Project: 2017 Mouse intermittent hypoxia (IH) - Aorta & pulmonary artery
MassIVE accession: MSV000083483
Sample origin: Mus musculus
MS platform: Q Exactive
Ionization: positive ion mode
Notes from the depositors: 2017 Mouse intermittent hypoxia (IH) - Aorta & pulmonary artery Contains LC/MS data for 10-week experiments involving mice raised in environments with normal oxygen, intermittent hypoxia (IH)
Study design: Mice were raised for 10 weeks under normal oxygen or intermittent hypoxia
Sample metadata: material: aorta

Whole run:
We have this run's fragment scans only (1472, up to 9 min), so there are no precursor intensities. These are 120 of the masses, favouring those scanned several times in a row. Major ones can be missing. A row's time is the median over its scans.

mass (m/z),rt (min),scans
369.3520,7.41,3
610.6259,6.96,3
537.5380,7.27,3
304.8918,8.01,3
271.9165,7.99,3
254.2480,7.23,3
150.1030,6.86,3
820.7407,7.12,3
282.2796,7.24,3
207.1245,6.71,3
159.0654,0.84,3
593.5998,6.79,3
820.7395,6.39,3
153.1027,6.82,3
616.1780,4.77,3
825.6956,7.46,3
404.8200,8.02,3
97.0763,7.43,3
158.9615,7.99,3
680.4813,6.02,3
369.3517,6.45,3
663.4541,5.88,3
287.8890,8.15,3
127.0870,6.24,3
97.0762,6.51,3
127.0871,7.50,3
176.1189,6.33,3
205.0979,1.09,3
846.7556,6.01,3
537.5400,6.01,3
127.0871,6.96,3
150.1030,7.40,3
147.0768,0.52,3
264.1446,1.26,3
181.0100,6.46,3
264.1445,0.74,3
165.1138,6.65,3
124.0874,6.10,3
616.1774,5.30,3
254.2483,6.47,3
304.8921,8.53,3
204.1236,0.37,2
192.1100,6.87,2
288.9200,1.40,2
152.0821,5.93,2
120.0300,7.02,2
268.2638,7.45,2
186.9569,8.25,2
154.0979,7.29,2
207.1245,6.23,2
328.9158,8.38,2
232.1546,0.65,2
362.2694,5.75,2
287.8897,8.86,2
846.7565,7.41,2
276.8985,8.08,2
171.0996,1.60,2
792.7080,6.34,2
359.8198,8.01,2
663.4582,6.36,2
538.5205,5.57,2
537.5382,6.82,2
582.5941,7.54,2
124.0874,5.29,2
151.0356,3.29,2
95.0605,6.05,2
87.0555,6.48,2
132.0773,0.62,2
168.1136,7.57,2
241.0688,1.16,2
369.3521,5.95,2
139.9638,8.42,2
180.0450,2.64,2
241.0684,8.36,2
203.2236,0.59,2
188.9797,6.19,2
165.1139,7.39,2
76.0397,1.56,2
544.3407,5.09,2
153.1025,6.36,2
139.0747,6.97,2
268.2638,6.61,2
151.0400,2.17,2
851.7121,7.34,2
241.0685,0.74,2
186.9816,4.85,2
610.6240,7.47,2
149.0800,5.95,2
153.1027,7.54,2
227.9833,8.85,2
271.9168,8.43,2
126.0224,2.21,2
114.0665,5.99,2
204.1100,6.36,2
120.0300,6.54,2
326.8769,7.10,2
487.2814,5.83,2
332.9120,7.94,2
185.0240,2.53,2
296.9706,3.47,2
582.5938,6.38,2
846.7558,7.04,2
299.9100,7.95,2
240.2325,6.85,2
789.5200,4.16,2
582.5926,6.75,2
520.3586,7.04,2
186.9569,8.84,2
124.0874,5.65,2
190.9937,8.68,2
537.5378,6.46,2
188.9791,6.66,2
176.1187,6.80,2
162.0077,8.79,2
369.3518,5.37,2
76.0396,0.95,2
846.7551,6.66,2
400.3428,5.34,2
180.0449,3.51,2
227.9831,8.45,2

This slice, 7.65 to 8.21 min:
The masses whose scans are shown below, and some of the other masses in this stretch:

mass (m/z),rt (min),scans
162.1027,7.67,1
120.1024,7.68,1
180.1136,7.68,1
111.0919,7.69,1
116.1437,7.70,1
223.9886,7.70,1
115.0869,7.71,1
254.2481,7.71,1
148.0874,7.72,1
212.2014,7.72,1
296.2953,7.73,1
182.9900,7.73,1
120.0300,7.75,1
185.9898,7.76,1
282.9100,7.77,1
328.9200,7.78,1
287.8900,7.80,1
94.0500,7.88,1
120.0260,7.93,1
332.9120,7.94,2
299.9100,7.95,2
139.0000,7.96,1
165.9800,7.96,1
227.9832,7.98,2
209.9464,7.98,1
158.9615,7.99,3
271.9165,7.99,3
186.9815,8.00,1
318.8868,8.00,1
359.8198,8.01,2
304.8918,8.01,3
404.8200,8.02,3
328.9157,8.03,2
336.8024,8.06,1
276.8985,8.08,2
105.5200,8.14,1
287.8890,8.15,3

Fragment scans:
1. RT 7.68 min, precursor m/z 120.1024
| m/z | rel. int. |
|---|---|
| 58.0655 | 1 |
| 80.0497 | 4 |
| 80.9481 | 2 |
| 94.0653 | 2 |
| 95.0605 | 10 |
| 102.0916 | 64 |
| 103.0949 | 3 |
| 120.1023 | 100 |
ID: Best ion formula, uncertain: C5H14NO2+. The call may need more than this one scan. (p = 0.82).
Candidates for C5H13NO2 [M+H]+, with the chance of each:
1-hydroxy-2-(trimethylazaniumyl)ethanolate, C[N+](C)(C)CC([O-])O, p=0.34
other, p=0.66
Peaks:
102.0916 = C5H12NO+ loss of H2O
120.1023 = C5H14NO2+ precursor

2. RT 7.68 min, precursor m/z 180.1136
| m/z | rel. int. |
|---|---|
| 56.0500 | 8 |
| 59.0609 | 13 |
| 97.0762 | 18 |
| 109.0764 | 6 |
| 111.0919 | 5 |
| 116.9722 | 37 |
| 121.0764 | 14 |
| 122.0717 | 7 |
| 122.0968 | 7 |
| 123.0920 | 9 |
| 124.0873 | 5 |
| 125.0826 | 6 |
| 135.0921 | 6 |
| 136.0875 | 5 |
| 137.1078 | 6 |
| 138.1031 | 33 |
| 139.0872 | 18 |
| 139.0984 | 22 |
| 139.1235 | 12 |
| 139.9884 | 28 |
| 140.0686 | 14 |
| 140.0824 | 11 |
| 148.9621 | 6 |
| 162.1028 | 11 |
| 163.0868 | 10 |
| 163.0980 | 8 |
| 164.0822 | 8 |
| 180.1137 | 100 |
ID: Best ion formula, uncertain: C9H14N3O+. (p = 0.75).
Peaks:
56.0500 = C3H6N+
59.0609 = C2H7N2+
97.0762 = C5H9N2+ loss of C4H5NO
109.0764 = C6H9N2+ loss of C3H5NO
111.0919 = C6H11N2+ loss of C3H3NO
121.0764 = C7H9N2+ loss of C2H5NO
122.0717 = C6H8N3+ loss of C3H6O
122.0968 = C8H12N+ loss of CH2N2O
123.0920 = C7H11N2+ loss of C2H3NO
124.0873 = C6H10N3+ loss of C3H4O
135.0921 = C8H11N2+ loss of CH3NO
136.0875 = C7H10N3+ loss of C2H4O
137.1078 = C8H13N2+ loss of HNCO
138.1031 = C7H12N3+ loss of C2H2O
139.0872 = C7H11N2O+ loss of C2H3N
140.0824 = C6H10N3O+ loss of C3H4
162.1028 = C9H12N3+ loss of H2O
163.0868 = C9H11N2O+ loss of NH3
164.0822 = C8H10N3O+ loss of CH4
180.1137 = C9H14N3O+ precursor

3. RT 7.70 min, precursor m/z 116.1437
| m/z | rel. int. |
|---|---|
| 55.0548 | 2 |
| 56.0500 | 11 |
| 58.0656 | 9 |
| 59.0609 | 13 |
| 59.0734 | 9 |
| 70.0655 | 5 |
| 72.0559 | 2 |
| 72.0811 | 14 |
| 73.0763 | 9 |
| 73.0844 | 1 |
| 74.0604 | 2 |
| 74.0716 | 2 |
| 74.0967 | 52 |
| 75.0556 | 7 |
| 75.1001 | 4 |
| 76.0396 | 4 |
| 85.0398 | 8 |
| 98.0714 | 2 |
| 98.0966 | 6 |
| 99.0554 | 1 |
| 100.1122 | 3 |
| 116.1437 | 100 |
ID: Best ion formula, uncertain: C7H18N+. (p = 0.59).
Peaks:
58.0656 = C3H8N+ loss of C4H10
72.0811 = C4H10N+ loss of C3H8
74.0967 = C4H12N+ loss of C3H6
100.1122 = C6H14N+ loss of CH4
116.1437 = C7H18N+ precursor

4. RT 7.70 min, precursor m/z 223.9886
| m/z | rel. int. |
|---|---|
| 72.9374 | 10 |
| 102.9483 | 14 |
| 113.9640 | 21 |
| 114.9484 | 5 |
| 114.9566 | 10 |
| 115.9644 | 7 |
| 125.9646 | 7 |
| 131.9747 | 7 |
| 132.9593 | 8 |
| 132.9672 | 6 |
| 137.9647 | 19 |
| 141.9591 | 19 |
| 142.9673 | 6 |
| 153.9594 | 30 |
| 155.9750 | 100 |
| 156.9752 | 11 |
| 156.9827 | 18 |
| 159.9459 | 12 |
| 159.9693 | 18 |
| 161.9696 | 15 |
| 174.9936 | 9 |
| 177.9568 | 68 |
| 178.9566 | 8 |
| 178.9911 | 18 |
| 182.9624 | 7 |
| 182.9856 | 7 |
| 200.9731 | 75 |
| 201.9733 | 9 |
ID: Likely inorganic or metal-containing ion. (p = 0.80)

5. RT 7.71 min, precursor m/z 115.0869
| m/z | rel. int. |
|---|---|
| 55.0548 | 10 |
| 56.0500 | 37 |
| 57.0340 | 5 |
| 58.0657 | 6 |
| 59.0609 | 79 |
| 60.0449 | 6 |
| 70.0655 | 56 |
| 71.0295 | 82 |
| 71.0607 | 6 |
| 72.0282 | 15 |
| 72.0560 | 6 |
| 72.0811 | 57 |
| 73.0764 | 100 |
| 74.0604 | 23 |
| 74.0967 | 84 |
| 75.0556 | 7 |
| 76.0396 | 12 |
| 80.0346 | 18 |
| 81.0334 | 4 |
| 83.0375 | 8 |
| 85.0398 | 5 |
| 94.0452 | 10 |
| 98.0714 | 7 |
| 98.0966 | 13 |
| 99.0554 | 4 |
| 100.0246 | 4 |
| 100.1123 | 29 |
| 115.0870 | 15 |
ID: Ion C5H11N2O+, likely [M+H]+ of C5H10N2O; structure open. (p = 0.82).
Peaks:
55.0548 = C4H7+ loss of CH4N2O
56.0500 = C3H6N+ loss of C2H5NO
57.0340 = C3H5O+ loss of C2H6N2
58.0657 = C3H8N+ loss of C2H3NO
59.0609 = C2H7N2+ loss of C3H4O
60.0449 = C2H6NO+ loss of C3H5N
70.0655 = C4H8N+ loss of CH3NO
71.0607 = C3H7N2+ loss of C2H4O
72.0811 = C4H10N+ loss of HNCO
73.0764 = C3H9N2+ loss of C2H2O
74.0604 = C3H8NO+ loss of C2H3N
75.0556 = C2H7N2O+ loss of C3H4
85.0398 = C3H5N2O+ loss of C2H6
115.0870 = C5H11N2O+ precursor

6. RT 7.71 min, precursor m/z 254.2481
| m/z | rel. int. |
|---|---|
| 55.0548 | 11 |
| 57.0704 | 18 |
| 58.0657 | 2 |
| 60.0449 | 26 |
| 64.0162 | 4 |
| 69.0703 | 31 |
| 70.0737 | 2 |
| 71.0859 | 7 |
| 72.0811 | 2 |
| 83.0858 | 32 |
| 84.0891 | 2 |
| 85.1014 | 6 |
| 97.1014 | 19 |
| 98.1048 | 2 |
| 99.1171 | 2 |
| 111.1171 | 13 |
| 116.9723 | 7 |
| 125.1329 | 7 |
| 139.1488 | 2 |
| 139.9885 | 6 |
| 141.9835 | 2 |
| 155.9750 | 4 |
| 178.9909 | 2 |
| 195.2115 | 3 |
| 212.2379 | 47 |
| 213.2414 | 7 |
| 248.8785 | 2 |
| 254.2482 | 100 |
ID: Ion C16H32NO+, likely [M+H]+ of C16H31NO; structure open. (p = 0.81).
Peaks:
55.0548 = C4H7+
57.0704 = C4H9+
58.0657 = C3H8N+
60.0449 = C2H6NO+
69.0703 = C5H9+
71.0859 = C5H11+
72.0811 = C4H10N+
83.0858 = C6H11+
85.1014 = C6H13+
97.1014 = C7H13+
111.1171 = C8H15+
125.1329 = C9H17+
139.1488 = C10H19+
195.2115 = C14H27+ loss of C2H5NO
212.2379 = C14H30N+ loss of C2H2O
254.2482 = C16H32NO+ precursor

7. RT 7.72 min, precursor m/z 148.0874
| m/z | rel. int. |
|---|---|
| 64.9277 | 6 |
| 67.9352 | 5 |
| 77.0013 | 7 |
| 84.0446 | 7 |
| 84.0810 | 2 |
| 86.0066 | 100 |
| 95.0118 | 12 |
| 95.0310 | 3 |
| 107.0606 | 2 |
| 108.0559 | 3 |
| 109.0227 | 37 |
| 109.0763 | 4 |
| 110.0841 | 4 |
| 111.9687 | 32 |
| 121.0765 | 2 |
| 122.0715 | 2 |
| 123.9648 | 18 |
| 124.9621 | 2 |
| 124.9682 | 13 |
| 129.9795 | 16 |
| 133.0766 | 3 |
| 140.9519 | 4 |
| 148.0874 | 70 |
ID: Best ion formula, uncertain: C8H10N3+. May be an in-source fragment. Much of the strong signal is not assigned to this ion.

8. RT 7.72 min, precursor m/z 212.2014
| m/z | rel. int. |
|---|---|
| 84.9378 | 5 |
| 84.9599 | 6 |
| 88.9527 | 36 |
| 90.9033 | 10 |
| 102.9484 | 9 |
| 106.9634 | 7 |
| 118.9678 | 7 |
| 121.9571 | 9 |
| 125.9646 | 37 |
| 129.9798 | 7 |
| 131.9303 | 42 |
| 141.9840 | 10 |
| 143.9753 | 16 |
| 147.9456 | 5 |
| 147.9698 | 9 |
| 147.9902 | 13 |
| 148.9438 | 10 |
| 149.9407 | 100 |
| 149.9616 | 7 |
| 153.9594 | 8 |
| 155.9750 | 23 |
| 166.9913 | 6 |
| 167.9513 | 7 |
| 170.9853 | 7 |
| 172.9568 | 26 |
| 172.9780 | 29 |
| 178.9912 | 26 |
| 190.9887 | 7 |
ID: Best ion formula, uncertain: C13H26NO+. The call may need more than this one scan. Much of the strong signal is not assigned to this ion.

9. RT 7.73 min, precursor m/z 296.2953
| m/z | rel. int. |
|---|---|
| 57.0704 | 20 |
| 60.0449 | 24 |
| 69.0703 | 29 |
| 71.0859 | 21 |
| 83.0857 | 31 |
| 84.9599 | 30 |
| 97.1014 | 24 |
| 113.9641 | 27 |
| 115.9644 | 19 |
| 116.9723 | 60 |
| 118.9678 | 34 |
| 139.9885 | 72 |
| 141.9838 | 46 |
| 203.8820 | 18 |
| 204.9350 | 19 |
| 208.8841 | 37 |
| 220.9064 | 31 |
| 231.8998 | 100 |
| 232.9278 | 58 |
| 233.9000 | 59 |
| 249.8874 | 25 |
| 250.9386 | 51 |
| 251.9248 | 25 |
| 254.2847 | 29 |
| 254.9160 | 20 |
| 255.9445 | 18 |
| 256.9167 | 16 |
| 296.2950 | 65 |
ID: Best ion formula, uncertain: C19H38NO+. The call may need more than this one scan. Much of the strong signal is not assigned to this ion.

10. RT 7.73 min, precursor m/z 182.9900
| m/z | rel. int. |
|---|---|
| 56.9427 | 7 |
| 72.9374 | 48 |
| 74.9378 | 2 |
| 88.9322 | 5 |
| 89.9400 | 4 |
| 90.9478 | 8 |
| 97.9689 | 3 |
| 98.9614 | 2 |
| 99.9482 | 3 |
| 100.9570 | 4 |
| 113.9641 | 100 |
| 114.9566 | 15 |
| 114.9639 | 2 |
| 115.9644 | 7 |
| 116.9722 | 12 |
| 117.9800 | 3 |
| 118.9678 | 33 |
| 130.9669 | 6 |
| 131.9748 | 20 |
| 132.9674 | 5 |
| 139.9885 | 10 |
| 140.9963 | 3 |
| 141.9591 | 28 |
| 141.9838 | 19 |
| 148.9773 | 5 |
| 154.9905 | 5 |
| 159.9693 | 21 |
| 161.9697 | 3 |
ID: Likely inorganic or metal-containing ion. (p = 0.80)

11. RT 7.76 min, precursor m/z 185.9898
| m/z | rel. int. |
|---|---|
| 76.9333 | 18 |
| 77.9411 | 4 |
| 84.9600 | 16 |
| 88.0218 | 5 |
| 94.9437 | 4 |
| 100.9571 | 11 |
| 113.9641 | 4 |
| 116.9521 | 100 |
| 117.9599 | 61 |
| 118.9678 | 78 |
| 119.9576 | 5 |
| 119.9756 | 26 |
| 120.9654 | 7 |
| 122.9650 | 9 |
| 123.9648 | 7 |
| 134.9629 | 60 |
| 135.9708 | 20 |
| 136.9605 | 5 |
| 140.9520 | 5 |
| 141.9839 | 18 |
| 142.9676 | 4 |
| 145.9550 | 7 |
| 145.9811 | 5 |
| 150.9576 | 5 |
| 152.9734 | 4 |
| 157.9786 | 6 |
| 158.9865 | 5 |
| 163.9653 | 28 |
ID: Likely inorganic or metal-containing ion. (p = 0.80)

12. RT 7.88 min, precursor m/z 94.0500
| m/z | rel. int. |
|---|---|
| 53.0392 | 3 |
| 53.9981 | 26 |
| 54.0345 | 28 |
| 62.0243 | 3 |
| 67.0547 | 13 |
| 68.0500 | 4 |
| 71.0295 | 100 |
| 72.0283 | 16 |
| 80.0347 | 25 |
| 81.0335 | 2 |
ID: Best ion formula, uncertain: C2H8NO3+. This ion alone may not settle the call.

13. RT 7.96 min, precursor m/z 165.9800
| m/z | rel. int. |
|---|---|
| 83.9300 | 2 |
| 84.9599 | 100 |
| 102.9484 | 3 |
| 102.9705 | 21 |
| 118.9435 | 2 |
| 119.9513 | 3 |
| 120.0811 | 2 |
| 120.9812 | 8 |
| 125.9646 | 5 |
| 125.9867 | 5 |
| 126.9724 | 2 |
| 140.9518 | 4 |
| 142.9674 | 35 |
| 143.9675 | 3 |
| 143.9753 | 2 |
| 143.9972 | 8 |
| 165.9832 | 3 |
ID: Likely inorganic or metal-containing ion. (p = 0.80)

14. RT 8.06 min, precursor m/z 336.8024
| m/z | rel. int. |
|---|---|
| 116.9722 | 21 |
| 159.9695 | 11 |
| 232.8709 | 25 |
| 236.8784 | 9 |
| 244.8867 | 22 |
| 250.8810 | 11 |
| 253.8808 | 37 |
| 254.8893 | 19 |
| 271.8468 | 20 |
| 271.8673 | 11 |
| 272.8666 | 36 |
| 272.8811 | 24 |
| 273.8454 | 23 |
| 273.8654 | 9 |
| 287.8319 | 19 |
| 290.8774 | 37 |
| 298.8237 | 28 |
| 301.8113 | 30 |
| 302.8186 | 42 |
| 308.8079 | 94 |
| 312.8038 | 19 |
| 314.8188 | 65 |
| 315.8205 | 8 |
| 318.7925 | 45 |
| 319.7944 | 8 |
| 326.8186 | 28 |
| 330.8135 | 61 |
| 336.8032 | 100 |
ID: Likely inorganic or metal-containing ion. (p = 0.65)

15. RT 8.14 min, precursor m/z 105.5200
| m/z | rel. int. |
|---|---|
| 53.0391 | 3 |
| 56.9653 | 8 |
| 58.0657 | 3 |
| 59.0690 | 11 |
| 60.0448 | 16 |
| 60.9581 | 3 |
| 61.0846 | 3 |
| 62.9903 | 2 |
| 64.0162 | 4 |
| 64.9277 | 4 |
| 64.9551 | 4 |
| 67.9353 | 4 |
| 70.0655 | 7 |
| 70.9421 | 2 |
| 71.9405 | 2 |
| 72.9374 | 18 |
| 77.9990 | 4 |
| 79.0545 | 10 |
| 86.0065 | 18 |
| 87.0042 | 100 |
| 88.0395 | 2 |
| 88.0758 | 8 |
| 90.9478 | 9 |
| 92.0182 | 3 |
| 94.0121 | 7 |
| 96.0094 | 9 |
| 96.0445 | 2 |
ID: Unknown.

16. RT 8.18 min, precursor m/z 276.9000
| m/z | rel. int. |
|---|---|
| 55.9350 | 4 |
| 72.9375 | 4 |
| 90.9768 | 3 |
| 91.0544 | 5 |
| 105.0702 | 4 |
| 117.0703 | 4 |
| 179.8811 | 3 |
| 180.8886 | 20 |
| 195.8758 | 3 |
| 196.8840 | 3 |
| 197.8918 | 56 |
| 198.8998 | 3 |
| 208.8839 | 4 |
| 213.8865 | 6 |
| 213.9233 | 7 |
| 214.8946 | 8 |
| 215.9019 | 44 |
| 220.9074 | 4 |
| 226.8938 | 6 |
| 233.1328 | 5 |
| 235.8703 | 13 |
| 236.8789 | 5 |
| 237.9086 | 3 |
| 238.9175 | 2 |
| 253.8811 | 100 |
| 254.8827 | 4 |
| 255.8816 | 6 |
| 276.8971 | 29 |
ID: Likely inorganic or metal-containing ion. (p = 0.80)

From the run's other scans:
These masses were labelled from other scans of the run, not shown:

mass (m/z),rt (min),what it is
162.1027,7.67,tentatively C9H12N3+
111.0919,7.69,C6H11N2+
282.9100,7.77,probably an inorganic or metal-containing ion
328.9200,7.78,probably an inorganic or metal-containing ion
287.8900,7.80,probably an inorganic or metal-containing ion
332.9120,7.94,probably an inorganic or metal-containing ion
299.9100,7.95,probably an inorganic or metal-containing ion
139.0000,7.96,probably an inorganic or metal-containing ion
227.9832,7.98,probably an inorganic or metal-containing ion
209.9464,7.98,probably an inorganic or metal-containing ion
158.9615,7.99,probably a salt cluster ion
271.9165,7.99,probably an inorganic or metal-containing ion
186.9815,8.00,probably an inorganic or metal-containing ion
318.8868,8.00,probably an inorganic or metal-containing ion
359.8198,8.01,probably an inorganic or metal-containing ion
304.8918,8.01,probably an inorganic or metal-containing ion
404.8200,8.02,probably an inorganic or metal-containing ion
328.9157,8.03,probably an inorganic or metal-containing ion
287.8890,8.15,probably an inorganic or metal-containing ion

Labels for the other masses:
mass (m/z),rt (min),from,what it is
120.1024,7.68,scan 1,tentatively C5H14NO2+
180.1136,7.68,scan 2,tentatively C9H14N3O+
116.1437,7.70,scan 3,tentatively C7H18N+
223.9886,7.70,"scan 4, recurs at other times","probably an inorganic or metal-containing ion (perhaps background, or a peak's tail)"
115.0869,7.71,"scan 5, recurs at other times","probably C5H10N2O [M+H]+ (perhaps background, or a peak's tail)"
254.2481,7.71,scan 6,probably C16H31NO [M+H]+
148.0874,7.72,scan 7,tentatively C8H10N3+ (the spectrum may be mixed)
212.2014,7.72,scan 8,tentatively C13H26NO+ (the spectrum may be mixed)
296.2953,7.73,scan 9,tentatively C19H38NO+ (the spectrum may be mixed)
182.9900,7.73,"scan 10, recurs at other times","probably an inorganic or metal-containing ion (perhaps background, or a peak's tail)"
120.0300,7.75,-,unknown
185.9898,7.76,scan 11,probably an inorganic or metal-containing ion
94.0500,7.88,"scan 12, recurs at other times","tentatively C2H8NO3+ (perhaps background, or a peak's tail)"
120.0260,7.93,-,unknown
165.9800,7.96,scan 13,probably an inorganic or metal-containing ion
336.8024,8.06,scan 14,probably an inorganic or metal-containing ion
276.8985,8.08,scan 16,probably an inorganic or metal-containing ion
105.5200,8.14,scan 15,unknown